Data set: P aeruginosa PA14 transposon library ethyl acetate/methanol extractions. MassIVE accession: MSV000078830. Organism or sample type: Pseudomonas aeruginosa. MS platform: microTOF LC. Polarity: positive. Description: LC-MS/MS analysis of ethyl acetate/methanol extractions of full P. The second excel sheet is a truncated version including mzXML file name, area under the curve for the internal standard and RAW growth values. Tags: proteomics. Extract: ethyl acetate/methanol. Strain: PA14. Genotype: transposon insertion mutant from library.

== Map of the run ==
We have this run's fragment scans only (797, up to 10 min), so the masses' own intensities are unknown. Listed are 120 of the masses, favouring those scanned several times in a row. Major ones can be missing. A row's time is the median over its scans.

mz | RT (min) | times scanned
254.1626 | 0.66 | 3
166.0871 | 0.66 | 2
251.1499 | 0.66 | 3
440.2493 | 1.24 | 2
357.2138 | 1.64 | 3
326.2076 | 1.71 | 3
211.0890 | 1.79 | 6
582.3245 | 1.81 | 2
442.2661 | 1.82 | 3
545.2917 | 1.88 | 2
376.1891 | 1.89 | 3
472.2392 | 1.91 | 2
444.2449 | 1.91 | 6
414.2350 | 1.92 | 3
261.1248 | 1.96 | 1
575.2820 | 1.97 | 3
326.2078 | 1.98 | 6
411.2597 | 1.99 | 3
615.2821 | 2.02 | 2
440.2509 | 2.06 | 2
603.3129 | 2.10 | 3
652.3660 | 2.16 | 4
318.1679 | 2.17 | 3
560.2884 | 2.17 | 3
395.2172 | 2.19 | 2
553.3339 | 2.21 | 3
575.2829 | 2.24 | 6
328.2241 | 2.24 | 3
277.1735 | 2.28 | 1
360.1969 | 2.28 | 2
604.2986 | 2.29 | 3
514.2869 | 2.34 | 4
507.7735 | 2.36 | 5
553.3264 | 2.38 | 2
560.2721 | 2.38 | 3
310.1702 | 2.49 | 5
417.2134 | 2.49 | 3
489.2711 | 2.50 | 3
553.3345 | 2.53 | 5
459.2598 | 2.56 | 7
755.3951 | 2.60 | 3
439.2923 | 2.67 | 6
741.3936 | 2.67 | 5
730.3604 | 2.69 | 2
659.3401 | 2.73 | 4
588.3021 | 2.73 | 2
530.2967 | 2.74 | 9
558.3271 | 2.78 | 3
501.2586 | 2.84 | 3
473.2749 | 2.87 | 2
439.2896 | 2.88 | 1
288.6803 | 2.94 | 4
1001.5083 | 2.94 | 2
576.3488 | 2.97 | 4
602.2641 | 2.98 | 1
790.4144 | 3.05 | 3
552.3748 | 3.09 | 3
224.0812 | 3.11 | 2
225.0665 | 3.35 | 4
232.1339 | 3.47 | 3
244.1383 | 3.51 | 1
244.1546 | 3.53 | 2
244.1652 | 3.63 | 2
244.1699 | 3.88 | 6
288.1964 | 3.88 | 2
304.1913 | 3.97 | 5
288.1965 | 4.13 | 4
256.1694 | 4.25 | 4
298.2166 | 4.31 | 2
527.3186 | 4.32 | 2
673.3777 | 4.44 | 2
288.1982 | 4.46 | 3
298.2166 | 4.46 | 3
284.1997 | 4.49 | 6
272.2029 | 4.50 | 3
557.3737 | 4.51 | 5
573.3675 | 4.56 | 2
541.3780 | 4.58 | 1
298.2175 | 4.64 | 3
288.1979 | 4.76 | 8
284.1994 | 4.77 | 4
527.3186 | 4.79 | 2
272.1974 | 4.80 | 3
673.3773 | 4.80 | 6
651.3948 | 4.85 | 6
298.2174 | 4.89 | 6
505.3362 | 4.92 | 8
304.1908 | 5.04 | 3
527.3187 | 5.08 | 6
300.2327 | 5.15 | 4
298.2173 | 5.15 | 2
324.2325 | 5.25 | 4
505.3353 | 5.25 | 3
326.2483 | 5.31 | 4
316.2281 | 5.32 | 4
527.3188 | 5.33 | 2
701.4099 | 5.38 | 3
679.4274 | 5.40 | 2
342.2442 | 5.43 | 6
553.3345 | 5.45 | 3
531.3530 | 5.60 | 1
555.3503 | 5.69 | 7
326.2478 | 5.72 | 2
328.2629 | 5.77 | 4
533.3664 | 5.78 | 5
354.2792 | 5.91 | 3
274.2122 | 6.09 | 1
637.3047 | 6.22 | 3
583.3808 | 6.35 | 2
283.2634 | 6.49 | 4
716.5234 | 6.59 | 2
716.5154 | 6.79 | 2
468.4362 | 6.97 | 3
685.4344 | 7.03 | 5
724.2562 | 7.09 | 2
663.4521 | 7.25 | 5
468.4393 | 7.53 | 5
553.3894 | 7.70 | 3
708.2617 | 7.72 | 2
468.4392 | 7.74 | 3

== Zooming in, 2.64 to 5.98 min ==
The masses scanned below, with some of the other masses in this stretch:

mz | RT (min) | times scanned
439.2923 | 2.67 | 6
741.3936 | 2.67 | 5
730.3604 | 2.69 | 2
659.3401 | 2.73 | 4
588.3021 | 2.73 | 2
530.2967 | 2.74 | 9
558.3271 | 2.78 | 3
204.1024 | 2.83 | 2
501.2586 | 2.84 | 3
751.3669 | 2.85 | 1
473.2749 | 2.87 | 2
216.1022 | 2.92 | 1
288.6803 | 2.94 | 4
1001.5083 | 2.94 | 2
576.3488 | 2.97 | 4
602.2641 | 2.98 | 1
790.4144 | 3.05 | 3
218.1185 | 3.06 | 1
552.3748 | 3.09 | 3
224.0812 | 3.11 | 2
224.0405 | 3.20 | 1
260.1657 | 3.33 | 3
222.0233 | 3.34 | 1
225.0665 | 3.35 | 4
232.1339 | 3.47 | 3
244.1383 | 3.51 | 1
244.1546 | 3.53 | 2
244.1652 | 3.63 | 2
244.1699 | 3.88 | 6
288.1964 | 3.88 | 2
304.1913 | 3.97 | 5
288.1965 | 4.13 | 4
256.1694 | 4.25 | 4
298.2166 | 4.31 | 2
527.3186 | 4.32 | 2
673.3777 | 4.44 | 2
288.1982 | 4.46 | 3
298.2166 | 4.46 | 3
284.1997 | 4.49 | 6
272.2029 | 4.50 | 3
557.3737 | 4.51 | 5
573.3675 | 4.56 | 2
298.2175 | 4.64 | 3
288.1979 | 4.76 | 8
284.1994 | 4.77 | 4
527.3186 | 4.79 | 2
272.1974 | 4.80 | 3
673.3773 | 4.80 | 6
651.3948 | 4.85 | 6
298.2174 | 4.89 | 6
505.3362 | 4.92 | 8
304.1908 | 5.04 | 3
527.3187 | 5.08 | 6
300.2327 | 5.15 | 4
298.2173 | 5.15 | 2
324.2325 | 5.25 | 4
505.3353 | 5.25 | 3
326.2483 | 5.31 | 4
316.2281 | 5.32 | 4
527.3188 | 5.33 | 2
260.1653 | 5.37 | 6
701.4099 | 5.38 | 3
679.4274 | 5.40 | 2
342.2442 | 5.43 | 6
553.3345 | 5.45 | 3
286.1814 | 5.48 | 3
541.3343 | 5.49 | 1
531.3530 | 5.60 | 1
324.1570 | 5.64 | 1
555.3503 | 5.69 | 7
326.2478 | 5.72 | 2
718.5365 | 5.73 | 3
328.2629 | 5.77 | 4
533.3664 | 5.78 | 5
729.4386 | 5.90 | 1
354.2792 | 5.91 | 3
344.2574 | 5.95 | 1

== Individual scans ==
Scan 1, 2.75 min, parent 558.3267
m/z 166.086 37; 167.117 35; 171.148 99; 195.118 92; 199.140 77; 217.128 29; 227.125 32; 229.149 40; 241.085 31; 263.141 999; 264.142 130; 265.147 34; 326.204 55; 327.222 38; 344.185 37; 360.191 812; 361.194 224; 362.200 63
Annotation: [M+H]+ of C29H43N5O6; probably CC(C)C(N)C(=O)NC(C(=O)N1CCCC1C(=O)N1CCCC1C(=O)NC(Cc1ccccc1)C(=O)O)C(C)C or a near isomer. Class: Polypeptides.
Assigned peaks: m/z 171.148 C9H19N2O+ | m/z 195.118 C15H15+

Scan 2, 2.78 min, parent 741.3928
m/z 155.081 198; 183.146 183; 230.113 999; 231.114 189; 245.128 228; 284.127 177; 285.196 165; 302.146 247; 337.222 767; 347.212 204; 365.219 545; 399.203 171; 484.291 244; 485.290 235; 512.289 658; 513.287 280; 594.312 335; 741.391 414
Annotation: Tentatively CCC(C)C(NC(=O)C1CCCN1C(=O)CNC(=O)C1CCCN1C(=O)C(N)Cc1ccccc1)C(=O)N1CCCC1C(=O)NC(CC(N)=O)C(=O)O or a related isomer (C36H52N8O9, [M+H]+). Class: Polypeptides.
Assigned peaks: m/z 155.081 C7H11N2O2+ | m/z 741.391 precursor

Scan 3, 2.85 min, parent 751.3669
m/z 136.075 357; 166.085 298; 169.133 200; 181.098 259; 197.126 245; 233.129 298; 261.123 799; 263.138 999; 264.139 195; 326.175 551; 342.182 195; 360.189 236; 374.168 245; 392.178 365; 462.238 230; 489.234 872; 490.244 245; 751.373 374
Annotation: Tentatively CC(C)C(NC(=O)C1CCCN1C(=O)C(N)Cc1ccc(O)cc1)C(=O)NC(CCC(=O)O)C(=O)N1CCCC1C(=O)NC(Cc1ccccc1)C(=O)O or a related isomer (C38H50N6O10, [M+H]+).
Assigned peaks: m/z 136.075 C8H10NO+ | m/z 169.133 C9H17N2O+ | m/z 181.098 C9H13N2O2+ | m/z 233.129 C13H17N2O2+ | m/z 261.123 C14H17N2O3+ | m/z 326.175 C20H24NO3+ | m/z 751.373 precursor

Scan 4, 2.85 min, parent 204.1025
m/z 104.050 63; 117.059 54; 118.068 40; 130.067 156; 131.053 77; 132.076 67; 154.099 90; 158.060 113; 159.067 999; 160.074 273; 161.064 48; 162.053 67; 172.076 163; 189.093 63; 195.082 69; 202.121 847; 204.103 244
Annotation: Probably not a sample metabolite as such: calcium adduct ion, CaC9H19NNa+.

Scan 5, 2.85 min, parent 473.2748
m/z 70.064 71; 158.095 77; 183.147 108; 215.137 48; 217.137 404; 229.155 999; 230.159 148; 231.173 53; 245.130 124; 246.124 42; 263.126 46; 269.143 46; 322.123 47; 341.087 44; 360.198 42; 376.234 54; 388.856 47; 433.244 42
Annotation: Likely formula C25H36N4O5 ([M+H]+, ion C25H37N4O5+). Class: Polypeptides. This scan alone may not settle the call.
Assigned peaks: m/z 70.064 C4H8N+ | m/z 158.095 C11H12N+ | m/z 183.147 C10H19N2O+ | m/z 215.137 C10H19N2O3+ | m/z 229.155 C11H21N2O3+ | m/z 231.173 C16H23O+ | m/z 246.124 C13H16N3O2+ | m/z 263.126 C15H19O4+ | m/z 360.198 C24H26NO2+ | m/z 433.244 C22H33N4O5+ (loss of C3H4)
Chance of each structure for C25H36N4O5 [M+H]+: CCC(C)C(NC(=O)C1CCCN1C(=O)C(Cc1ccccc1)NC(=O)C1CCCN1)C(=O)O (in silico) (0.15) | CC(C)CC(NC(=O)C1CCCN1C(=O)C(Cc1ccccc1)NC(=O)C1CCCN1)C(=O)O (in silico) (0.03) | not listed (0.82)

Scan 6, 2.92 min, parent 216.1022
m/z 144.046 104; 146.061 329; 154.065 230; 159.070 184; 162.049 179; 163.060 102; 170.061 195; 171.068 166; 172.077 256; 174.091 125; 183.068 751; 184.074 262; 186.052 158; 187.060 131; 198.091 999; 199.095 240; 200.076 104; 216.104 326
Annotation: Likely formula C13H13NO2 ([M+H]+, ion C13H14NO2+).
Assigned peaks: m/z 144.046 C9H6NO+ (loss of C4H8O) | m/z 146.061 C9H8NO+ (loss of C4H6O) | m/z 154.065 C11H8N+ (loss of C2H6O2) | m/z 170.061 C11H8NO+ (loss of C2H6O) | m/z 172.077 C11H10NO+ (loss of C2H4O) | m/z 174.091 C11H12NO+ (loss of C2H2O) | m/z 198.091 C13H12NO+ (loss of H2O) | m/z 216.104 precursor

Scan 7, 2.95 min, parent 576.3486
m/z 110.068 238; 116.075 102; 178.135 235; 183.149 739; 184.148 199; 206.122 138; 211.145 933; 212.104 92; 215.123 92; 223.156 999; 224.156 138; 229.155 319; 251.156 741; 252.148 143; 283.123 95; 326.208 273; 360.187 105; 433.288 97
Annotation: Likely formula C28H45N7O6 ([M+H]+, ion C28H46N7O6+). Class: Polypeptides.
Assigned peaks: m/z 183.149 C10H19N2O+ | m/z 206.122 C6H16N5O3+ | m/z 211.145 C11H19N2O2+ | m/z 212.104 C9H14N3O3+ | m/z 215.123 C7H15N6O2+ | m/z 229.155 C11H21N2O3+ | m/z 251.156 C17H19N2+ | m/z 283.123 C20H15N2+ | m/z 360.187 C14H26N5O6+
Chance of each structure for C28H45N7O6 [M+H]+: CC(C)CC(NC(=O)C1CCCN1C(=O)C(CC(C)C)NC(=O)C(N)Cc1cnc[nH]1)C(=O)N1CCCC1C(=O)O (0.18) | CCC(C)C(NC(=O)C(N)Cc1cnc[nH]1)C(=O)N1CCCC1C(=O)NC(CC(C)C)C(=O)N1CCCC1C(=O)O (in silico) (0.07) | CCC(C)C(NC(=O)C1CCCN1C(=O)C(NC(=O)C(N)Cc1cnc[nH]1)C(C)CC)C(=O)N1CCCC1C(=O)O (in silico) (0.05) | CC(C)CC(N)C(=O)NC(Cc1cnc[nH]1)C(=O)N1CCCC1C(=O)NC(CC(C)C)C(=O)N1CCCC1C(=O)O (in silico) (0.03) | not listed (0.67)

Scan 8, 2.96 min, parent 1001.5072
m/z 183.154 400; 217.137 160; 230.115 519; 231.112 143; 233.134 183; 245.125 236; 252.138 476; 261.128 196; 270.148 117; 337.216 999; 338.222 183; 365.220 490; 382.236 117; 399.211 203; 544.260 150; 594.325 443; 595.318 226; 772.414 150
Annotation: Likely formula C50H68N10O12 ([M+H]+, ion C50H69N10O12+). This scan alone may not settle the call.
Assigned peaks: m/z 252.138 C17H18NO+
Chance of each structure for C50H68N10O12 [M+H]+: CCC(C)C(NC(=O)C1CCCN1C(=O)CNC(=O)C1CCCN1C(=O)C(Cc1ccccc1)NC(=O)C1CCCN1C(=O)C(N)Cc1ccc(O)cc1)C(=O)N1CCCC1C(=O)NC(CC(N)=O)C(=O)O (0.43) | not listed (0.57)

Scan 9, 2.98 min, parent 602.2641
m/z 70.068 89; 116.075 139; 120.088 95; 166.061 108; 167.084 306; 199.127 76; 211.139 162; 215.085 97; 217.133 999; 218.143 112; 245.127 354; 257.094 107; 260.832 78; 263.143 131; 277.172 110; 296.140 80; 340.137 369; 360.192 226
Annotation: Likely formula C29H39N5O7S ([M+H]+, ion C29H40N5O7S+). This scan alone may not settle the call.
Assigned peaks: m/z 166.061 C7H8N3O2+ | m/z 199.127 C10H19N2S+ | m/z 211.139 C6H19N4O4+ | m/z 217.133 C13H17N2O+ | m/z 218.143 C8H20N5S+
Chance of each structure for C29H39N5O7S [M+H]+: CSCCC(NC(=O)C1CCC(=O)N1)C(=O)N1CCCC1C(=O)NC(Cc1ccccc1)C(=O)N1CCCC1C(=O)O (in silico) (0.18) | not listed (0.82)

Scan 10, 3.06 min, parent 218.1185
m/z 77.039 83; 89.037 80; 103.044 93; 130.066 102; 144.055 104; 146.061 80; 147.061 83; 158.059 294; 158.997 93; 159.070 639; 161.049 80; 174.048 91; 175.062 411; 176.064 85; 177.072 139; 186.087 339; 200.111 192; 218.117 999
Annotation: Tentative composition C13H16NO2+.
Assigned peaks: m/z 77.039 C6H5+ | m/z 89.037 C7H5+ | m/z 130.066 C9H8N+ (loss of C4H8O2) | m/z 146.061 C9H8NO+ (loss of C4H8O) | m/z 158.059 C10H8NO+ (loss of C3H8O) | m/z 218.117 precursor

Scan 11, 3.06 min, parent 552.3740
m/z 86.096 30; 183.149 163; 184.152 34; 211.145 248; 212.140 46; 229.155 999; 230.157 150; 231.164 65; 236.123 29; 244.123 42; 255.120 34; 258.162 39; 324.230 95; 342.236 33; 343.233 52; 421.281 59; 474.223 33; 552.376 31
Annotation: Likely formula C28H49N5O6 ([M+H]+, ion C28H50N5O6+).
Assigned peaks: m/z 183.149 C10H19N2O+ | m/z 211.145 C11H19N2O2+ | m/z 212.140 C10H18N3O2+ | m/z 229.155 C11H21N2O3+ | m/z 244.123 C5H18N5O6+ | m/z 324.230 C17H30N3O3+ | m/z 343.233 C16H31N4O4+ | m/z 552.376 precursor
Chance of each structure for C28H49N5O6 [M+H]+: CCC(C)C(N)C(=O)N1CCCC1C(=O)NC(C(=O)N1CCCC1C(=O)NC(C(=O)O)C(C)CC)C(C)CC (in silico) (0.15) | CC(C)CC(N)C(=O)N1CCCC1C(=O)NC(CC(C)C)C(=O)N1CCCC1C(=O)NC(CC(C)C)C(=O)O (0.07) | not listed (0.78)

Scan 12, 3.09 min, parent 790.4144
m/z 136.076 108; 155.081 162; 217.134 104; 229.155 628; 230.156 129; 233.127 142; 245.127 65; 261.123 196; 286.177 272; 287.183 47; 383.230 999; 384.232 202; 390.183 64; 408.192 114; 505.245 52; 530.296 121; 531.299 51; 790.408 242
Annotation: [M+H]+ of C41H55N7O9; probably CCC(C)C(NC(=O)C1CCCN1C(=O)CNC(=O)C1CCCN1C(=O)C(Cc1ccccc1)NC(=O)C1CCCN1C(=O)C(N)Cc1ccc(O)cc1)C(=O)O or a near isomer.
Assigned peaks: m/z 136.076 C8H10NO+ | m/z 155.081 C7H11N2O2+ | m/z 217.134 C13H17N2O+ | m/z 229.155 C11H21N2O3+ | m/z 261.123 C14H17N2O3+ | m/z 790.408 precursor

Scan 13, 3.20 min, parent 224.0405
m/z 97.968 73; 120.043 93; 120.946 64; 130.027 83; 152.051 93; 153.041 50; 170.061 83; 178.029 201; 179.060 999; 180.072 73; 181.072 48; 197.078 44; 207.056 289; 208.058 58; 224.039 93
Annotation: Tentative composition C10H10NO3S+. This scan alone may not settle the call. Some main peaks are unassigned, so the spectrum may be mixed.

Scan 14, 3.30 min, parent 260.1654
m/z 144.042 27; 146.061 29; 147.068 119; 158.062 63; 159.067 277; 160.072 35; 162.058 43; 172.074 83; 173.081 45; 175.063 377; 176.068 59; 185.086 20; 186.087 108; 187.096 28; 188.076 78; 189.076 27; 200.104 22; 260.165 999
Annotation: Probably not a sample metabolite as such: calcium adduct ion, CaC15H26N+.

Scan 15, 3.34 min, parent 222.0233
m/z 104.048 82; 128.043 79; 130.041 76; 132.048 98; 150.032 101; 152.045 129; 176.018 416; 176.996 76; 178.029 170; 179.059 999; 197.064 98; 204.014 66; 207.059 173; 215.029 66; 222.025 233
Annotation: Tentative composition C10H8NO3S+. This scan alone may not settle the call. Some main peaks are unassigned, so the spectrum may be mixed.

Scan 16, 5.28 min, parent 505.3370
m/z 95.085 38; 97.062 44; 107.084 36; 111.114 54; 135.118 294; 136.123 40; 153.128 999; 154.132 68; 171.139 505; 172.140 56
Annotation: [M+H]+ of C26H48O9; probably Rha-C10-C10, CCCCCCCC(CC(=O)O)OC(=O)CC(CCCCCCC)OC1OC(C)C(O)C(O)C1O or a near isomer. Class: Fatty Acyls.
Assigned peaks: m/z 135.118 C10H15+ | m/z 153.128 C10H17O+ | m/z 171.139 C10H19O2+

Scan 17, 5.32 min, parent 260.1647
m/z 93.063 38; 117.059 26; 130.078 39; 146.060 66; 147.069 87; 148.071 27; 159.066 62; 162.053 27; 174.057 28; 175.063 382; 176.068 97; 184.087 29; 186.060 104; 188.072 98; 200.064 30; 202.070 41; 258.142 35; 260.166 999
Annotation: Likely formula C16H21NO2 ([M+H]+, ion C16H22NO2+).
Assigned peaks: m/z 146.060 C9H8NO+ | m/z 188.072 C11H10NO2+ (loss of C5H12) | m/z 260.166 precursor
Chance of each structure for C16H21NO2 [M+H]+: 2-heptyl-3-hydroxy-4(1H)-Quinolone, CCCCCCCc1nc2ccccc2c(O)c1O (0.37) | not listed (0.63)

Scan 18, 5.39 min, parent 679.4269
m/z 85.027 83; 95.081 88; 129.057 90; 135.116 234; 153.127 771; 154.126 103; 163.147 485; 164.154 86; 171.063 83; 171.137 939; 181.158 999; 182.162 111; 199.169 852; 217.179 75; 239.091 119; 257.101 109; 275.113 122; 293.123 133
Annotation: Tentatively CCCCCCCCCC(CC(=O)OC(CCCCCCC)CC(=O)O)OC1OC(C)C(O)C(O)C1OC1OC(C)C(O)C(O)C1O or a related isomer (C34H62O13, [M+H]+). Class: Fatty Acyls.
Assigned peaks: m/z 85.027 C4H5O2+ | m/z 135.116 C10H15+ | m/z 153.127 C10H17O+ | m/z 163.147 C12H19+ | m/z 171.063 C8H11O4+ | m/z 171.137 C10H19O2+ | m/z 181.158 C12H21O+ | m/z 199.169 C12H23O2+ | m/z 217.179 C12H25O3+ | m/z 239.091 C12H15O5+ | m/z 257.101 C12H17O6+ | m/z 275.113 C12H19O7+ | m/z 293.123 C12H21O8+
Chance of each structure for C34H62O13 [M+H]+: CCCCCCCCCC(CC(=O)OC(CCCCCCC)CC(=O)O)OC1OC(C)C(O)C(O)C1OC1OC(C)C(O)C(O)C1O (0.18) | CCCCCCCCCC(CC(=O)O)OC(=O)CC(CCCCCCC)OC1OC(C)C(O)C(O)C1OC1OC(C)C(O)C(O)C1O (0.14) | not listed (0.68)

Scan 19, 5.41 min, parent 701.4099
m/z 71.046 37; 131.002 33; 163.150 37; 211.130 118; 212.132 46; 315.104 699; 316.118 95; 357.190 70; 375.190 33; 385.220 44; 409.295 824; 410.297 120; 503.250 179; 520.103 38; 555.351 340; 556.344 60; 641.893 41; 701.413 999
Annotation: Elutes with scan 18, and the two masses fit one molecule, C34H62O13, as [M+H]+ there and [M+Na]+ here. Without that clue: Tentatively CCCCCCCCCC(CC(=O)O)OC(=O)CC(CCCCCCC)OC1OC(C)C(O)C(O)C1OC1OC(C)C(O)C(O)C1O or a related isomer (C34H62O13, [M+Na]+). Class: Fatty Acyls.
Assigned peaks: m/z 163.150 C12H19+ | m/z 555.351 C28H52NaO9+ | m/z 701.413 precursor
Chance of each structure for C34H62O13 [M+Na]+: CCCCCCCCCC(CC(=O)O)OC(=O)CC(CCCCCCC)OC1OC(C)C(O)C(O)C1OC1OC(C)C(O)C(O)C1O (0.38) | not listed (0.62)

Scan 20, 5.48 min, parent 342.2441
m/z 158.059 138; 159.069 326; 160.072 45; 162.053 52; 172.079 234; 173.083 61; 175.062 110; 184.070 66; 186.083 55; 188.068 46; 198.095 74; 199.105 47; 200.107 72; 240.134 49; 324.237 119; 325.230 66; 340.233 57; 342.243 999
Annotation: Ion formula C22H32NO2+; adduct and structure open.

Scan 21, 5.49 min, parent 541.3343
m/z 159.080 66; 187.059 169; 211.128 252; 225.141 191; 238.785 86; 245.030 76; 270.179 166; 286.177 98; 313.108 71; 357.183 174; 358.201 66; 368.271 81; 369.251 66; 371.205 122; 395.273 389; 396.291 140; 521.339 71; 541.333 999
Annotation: Likely formula C27H50O9 ([M+Na]+, ion C27H50NaO9+). This scan alone may not settle the call.
Assigned peaks: m/z 159.080 C11H11O+ | m/z 211.128 C10H20NaO3+ | m/z 369.251 C17H37O8+ | m/z 395.273 C21H40NaO5+ | m/z 541.333 precursor
Chance of each structure for C27H50O9 [M+Na]+: CCCCCCCCC(CC(=O)OC(CCCCCCC)CC(=O)O)OC1OC(C)C(O)C(O)C1O (0.05) | CCCCCCCCC(CC(=O)O)OC(=O)CC(CCCCCCC)OC1OC(C)C(O)C(O)C1O (in silico) (0.05) | not listed (0.90)

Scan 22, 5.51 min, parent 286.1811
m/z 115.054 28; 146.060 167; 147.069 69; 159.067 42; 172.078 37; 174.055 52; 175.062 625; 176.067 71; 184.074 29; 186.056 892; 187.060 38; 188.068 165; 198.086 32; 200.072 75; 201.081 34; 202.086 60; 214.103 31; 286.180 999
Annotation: Probably not a sample metabolite as such: calcium adduct ion, CaC15H29NNa+.

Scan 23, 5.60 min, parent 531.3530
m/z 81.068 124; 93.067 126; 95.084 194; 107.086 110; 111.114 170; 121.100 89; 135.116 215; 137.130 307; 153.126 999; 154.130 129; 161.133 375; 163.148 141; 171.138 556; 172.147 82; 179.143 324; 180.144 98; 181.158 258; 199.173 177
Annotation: Likely formula C28H50O9 ([M+H]+, ion C28H51O9+). Class: Fatty Acyls.
Assigned peaks: m/z 81.068 C6H9+ | m/z 95.084 C7H11+ | m/z 107.086 C8H11+ | m/z 121.100 C9H13+ | m/z 135.116 C10H15+ | m/z 153.126 C10H17O+ | m/z 161.133 C12H17+ | m/z 163.148 C12H19+ | m/z 171.138 C10H19O2+ | m/z 179.143 C12H19O+ | m/z 181.158 C12H21O+

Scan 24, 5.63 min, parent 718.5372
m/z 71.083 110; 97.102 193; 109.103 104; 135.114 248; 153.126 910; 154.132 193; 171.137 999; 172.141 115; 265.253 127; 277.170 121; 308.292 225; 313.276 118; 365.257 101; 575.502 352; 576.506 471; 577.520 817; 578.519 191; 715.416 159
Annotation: Likely the lipid PE 34:1 (C39H76NO8P, [M+H]+).
Assigned peaks: m/z 97.102 C7H13+ | m/z 109.103 C8H13+ | m/z 153.126 C10H17O+ | m/z 171.137 C10H19O2+ | m/z 265.253 C18H33O+ | m/z 308.292 C20H38NO+ | m/z 576.506 C33H71NO4P+ | m/z 577.520 C37H69O4+

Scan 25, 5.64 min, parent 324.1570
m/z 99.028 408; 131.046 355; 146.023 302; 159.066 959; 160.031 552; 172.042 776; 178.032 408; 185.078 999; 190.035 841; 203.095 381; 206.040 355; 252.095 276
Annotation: Tentative composition C15H22N3O5+. The call may need more than this one scan.
Assigned peaks: m/z 131.046 C4H7N2O3+ | m/z 159.066 C7H11O4+

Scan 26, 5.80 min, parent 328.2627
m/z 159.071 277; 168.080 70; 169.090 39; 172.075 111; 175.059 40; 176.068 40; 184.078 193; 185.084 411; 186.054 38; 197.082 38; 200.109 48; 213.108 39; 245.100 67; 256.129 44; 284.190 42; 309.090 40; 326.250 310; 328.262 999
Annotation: Tentative composition C22H34NO+. This scan alone may not settle the call.

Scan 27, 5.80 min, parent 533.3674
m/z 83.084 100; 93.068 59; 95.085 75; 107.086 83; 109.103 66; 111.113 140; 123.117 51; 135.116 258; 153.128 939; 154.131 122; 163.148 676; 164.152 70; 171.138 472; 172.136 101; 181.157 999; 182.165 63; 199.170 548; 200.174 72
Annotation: Tentatively CCCCCCCCCC(CC(=O)OC(CCCCCCC)CC(=O)O)OC1OC(C)C(O)C(O)C1O or a related isomer (C28H52O9, [M+H]+). Class: Fatty Acyls.
Assigned peaks: m/z 83.084 C6H11+ | m/z 93.068 C7H9+ | m/z 95.085 C7H11+ | m/z 107.086 C8H11+ | m/z 123.117 C9H15+ | m/z 135.116 C10H15+ | m/z 153.128 C10H17O+ | m/z 163.148 C12H19+ | m/z 171.138 C10H19O2+ | m/z 181.157 C12H21O+ | m/z 199.170 C12H23O2+
Chance of each structure for C28H52O9 [M+H]+: CCCCCCCCCC(CC(=O)OC(CCCCCCC)CC(=O)O)OC1OC(C)C(O)C(O)C1O (0.26) | CCCCCCCCCC(CC(=O)O)OC(=O)CC(CCCCCCC)OC1OC(C)C(O)C(O)C1O (0.18) | not listed (0.56)

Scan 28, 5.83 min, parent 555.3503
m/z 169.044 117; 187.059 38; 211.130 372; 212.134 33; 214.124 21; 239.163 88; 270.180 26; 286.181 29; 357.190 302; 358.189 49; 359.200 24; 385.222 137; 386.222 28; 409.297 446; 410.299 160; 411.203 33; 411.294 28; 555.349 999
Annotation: Tentatively CCCCCCCCCC(CC(=O)O)OC(=O)CC(CCCCCCC)OC1OC(C)C(O)C(O)C1O or a related isomer (C28H52O9, [M+Na]+). Class: Fatty Acyls.
Assigned peaks: m/z 211.130 C10H20NaO3+ | m/z 359.200 C16H32NaO7+ | m/z 411.203 C19H32NaO8+ | m/z 555.349 precursor
Chance of each structure for C28H52O9 [M+Na]+: CCCCCCCCCC(CC(=O)O)OC(=O)CC(CCCCCCC)OC1OC(C)C(O)C(O)C1O (0.40) | CCCCCCCCCC(CC(=O)OC(CCCCCCC)CC(=O)O)OC1OC(C)C(O)C(O)C1O (0.15) | not listed (0.45)

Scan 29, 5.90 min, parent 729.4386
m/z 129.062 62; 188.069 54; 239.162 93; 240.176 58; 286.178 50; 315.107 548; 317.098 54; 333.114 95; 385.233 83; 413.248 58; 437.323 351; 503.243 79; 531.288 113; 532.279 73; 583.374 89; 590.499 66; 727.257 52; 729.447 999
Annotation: Likely formula C36H66O13 ([M+Na]+, ion C36H66NaO13+). This scan alone may not settle the call.
Assigned peaks: m/z 583.374 C28H55O12+ | m/z 729.447 precursor
Chance of each structure for C36H66O13 [M+Na]+: CCCCCCCCCCCC(CC(=O)OC(CCCCCCC)CC(=O)O)OC1OC(C)C(O)C(O)C1OC1OC(C)C(O)C(O)C1O (in silico) (0.14) | not listed (0.86)

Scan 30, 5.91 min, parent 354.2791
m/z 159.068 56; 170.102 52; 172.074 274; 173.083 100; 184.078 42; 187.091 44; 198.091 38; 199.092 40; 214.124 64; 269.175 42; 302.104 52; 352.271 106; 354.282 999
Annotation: Tentative composition C24H36NO+. Class: Quinolines and derivatives.
Assigned peaks: m/z 172.074 C11H10NO+ | m/z 198.091 C13H12NO+ | m/z 214.124 C14H16NO+ | m/z 354.282 precursor
Chance of each structure for C24H35NO [M+H]+: CCCCCC=CCCCCCCCCc1cc(=O)c2ccccc2[nH]1 (in silico) (0.09) | 1-methyl-2-[(Z)-tetradec-5-enyl]quinolin-4-one, CCCCCCCCC=CCCCCc1cc(=O)c2ccccc2n1C (0.03) | 1-methyl-2-tetradec-13-enylquinolin-4-one, C=CCCCCCCCCCCCCc1cc(=O)c2ccccc2n1C (0.03) | not listed (0.85)

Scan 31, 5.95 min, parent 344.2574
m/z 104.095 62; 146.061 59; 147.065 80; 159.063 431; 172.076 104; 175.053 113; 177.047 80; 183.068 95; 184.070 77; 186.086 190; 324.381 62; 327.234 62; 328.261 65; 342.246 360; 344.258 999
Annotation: Tentative composition C22H34NO2+.

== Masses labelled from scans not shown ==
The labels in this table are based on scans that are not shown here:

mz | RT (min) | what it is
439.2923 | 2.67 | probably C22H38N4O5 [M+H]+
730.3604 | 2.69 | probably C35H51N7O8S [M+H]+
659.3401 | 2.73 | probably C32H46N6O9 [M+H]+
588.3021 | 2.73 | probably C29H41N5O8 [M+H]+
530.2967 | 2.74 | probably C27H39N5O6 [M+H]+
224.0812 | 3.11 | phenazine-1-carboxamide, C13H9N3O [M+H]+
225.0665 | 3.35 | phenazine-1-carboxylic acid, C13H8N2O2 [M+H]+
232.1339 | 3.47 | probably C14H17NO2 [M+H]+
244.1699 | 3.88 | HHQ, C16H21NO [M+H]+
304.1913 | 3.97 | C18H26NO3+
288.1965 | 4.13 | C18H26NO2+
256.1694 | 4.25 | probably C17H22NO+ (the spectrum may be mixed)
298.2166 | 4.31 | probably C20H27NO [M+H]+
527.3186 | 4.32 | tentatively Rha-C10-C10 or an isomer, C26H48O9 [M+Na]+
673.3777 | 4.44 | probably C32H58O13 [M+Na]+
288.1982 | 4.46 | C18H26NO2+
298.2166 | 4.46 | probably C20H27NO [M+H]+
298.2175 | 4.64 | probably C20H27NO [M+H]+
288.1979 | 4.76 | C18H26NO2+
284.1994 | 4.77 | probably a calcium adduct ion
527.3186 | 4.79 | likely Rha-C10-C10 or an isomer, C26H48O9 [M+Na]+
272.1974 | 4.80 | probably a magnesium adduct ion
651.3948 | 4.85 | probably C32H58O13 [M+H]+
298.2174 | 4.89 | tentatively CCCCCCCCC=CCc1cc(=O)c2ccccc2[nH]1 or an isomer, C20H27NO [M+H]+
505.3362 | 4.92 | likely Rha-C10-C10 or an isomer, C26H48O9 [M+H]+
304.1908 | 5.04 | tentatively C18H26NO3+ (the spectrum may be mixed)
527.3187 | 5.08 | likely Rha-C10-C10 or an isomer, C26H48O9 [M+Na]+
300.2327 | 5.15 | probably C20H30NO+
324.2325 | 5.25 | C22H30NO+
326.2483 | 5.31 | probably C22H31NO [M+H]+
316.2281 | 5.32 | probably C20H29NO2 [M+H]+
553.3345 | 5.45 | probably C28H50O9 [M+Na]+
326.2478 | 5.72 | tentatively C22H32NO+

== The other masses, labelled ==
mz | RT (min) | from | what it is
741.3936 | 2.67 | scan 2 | tentatively CCC(C)C(NC(=O)C1CCCN1C(=O)CNC(=O)C1CCCN1C(=O)C(N)Cc1ccccc1)C(=O)N1CCCC1C(=O)NC(CC(N)=O)C(=O)O or an isomer, C36H52N8O9 [M+H]+
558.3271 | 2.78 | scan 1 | likely CC(C)C(N)C(=O)NC(C(=O)N1CCCC1C(=O)N1CCCC1C(=O)NC(Cc1ccccc1)C(=O)O)C(C)C or an isomer, C29H43N5O6 [M+H]+
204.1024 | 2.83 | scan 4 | probably a calcium adduct ion
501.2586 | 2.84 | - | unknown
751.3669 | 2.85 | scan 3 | tentatively CC(C)C(NC(=O)C1CCCN1C(=O)C(N)Cc1ccc(O)cc1)C(=O)NC(CCC(=O)O)C(=O)N1CCCC1C(=O)NC(Cc1ccccc1)C(=O)O or an isomer, C38H50N6O10 [M+H]+
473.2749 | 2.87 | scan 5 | probably C25H36N4O5 [M+H]+
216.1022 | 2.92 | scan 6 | probably C13H13NO2 [M+H]+
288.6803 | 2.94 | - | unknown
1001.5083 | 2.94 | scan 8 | probably C50H68N10O12 [M+H]+
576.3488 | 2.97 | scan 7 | probably C28H45N7O6 [M+H]+
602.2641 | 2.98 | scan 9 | probably C29H39N5O7S [M+H]+
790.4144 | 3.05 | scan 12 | likely CCC(C)C(NC(=O)C1CCCN1C(=O)CNC(=O)C1CCCN1C(=O)C(Cc1ccccc1)NC(=O)C1CCCN1C(=O)C(N)Cc1ccc(O)cc1)C(=O)O or an isomer, C41H55N7O9 [M+H]+
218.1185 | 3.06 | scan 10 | tentatively C13H16NO2+
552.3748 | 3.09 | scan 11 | probably C28H49N5O6 [M+H]+
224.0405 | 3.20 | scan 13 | tentatively C10H10NO3S+ (the spectrum may be mixed)
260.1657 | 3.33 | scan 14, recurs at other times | probably a calcium adduct ion (perhaps background, or a peak's tail)
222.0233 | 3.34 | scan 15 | tentatively C10H8NO3S+ (the spectrum may be mixed)
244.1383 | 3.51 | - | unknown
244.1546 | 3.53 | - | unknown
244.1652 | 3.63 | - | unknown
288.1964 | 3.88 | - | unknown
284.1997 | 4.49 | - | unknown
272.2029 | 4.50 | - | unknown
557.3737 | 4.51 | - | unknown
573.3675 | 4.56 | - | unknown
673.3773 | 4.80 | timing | probably [M+Na]+ of the molecule that gives 651.3948 (C32H58O13)
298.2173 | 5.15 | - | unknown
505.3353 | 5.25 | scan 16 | likely Rha-C10-C10 or an isomer, C26H48O9 [M+H]+
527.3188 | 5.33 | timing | probably [M+Na]+ of the molecule that gives 505.3353 (likely Rha-C10-C10 or an isomer)
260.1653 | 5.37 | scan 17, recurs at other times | probably C16H21NO2 [M+H]+ (perhaps background, or a peak's tail)
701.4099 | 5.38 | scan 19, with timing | tentatively CCCCCCCCCC(CC(=O)O)OC(=O)CC(CCCCCCC)OC1OC(C)C(O)C(O)C1OC1OC(C)C(O)C(O)C1O or an isomer, C34H62O13 [M+Na]+, though it may just be [M+Na]+ of the molecule that gives 679.4274 (C34H62O13)
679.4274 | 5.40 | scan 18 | tentatively CCCCCCCCCC(CC(=O)OC(CCCCCCC)CC(=O)O)OC1OC(C)C(O)C(O)C1OC1OC(C)C(O)C(O)C1O or an isomer, C34H62O13 [M+H]+
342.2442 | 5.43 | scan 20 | probably C22H32NO2+
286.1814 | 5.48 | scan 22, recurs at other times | probably a calcium adduct ion (perhaps background, or a peak's tail)
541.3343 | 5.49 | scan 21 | probably C27H50O9 [M+Na]+
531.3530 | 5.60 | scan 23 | probably C28H50O9 [M+H]+
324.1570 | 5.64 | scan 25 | tentatively C15H22N3O5+
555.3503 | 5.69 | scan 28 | tentatively CCCCCCCCCC(CC(=O)O)OC(=O)CC(CCCCCCC)OC1OC(C)C(O)C(O)C1O or an isomer, C28H52O9 [M+Na]+
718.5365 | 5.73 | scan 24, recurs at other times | likely PE 34:1, C39H76NO8P [M+H]+ (perhaps background, or a peak's tail)
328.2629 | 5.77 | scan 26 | tentatively C22H34NO+
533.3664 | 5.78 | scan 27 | tentatively CCCCCCCCCC(CC(=O)OC(CCCCCCC)CC(=O)O)OC1OC(C)C(O)C(O)C1O or an isomer, C28H52O9 [M+H]+
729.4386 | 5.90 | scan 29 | probably C36H66O13 [M+Na]+
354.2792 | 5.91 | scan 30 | tentatively C24H36NO+
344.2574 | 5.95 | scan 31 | tentatively C22H34NO2+

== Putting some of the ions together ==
- At 4.85 min, 2 masses probably come from one molecule, C32H58O13: 651.3948 [M+H]+ and 673.3773 [M+Na]+.
- At 5.25 min, 2 masses probably come from one molecule, likely Rha-C10-C10 or an isomer (C26H48O9): 505.3353 [M+H]+ and 527.3188 [M+Na]+.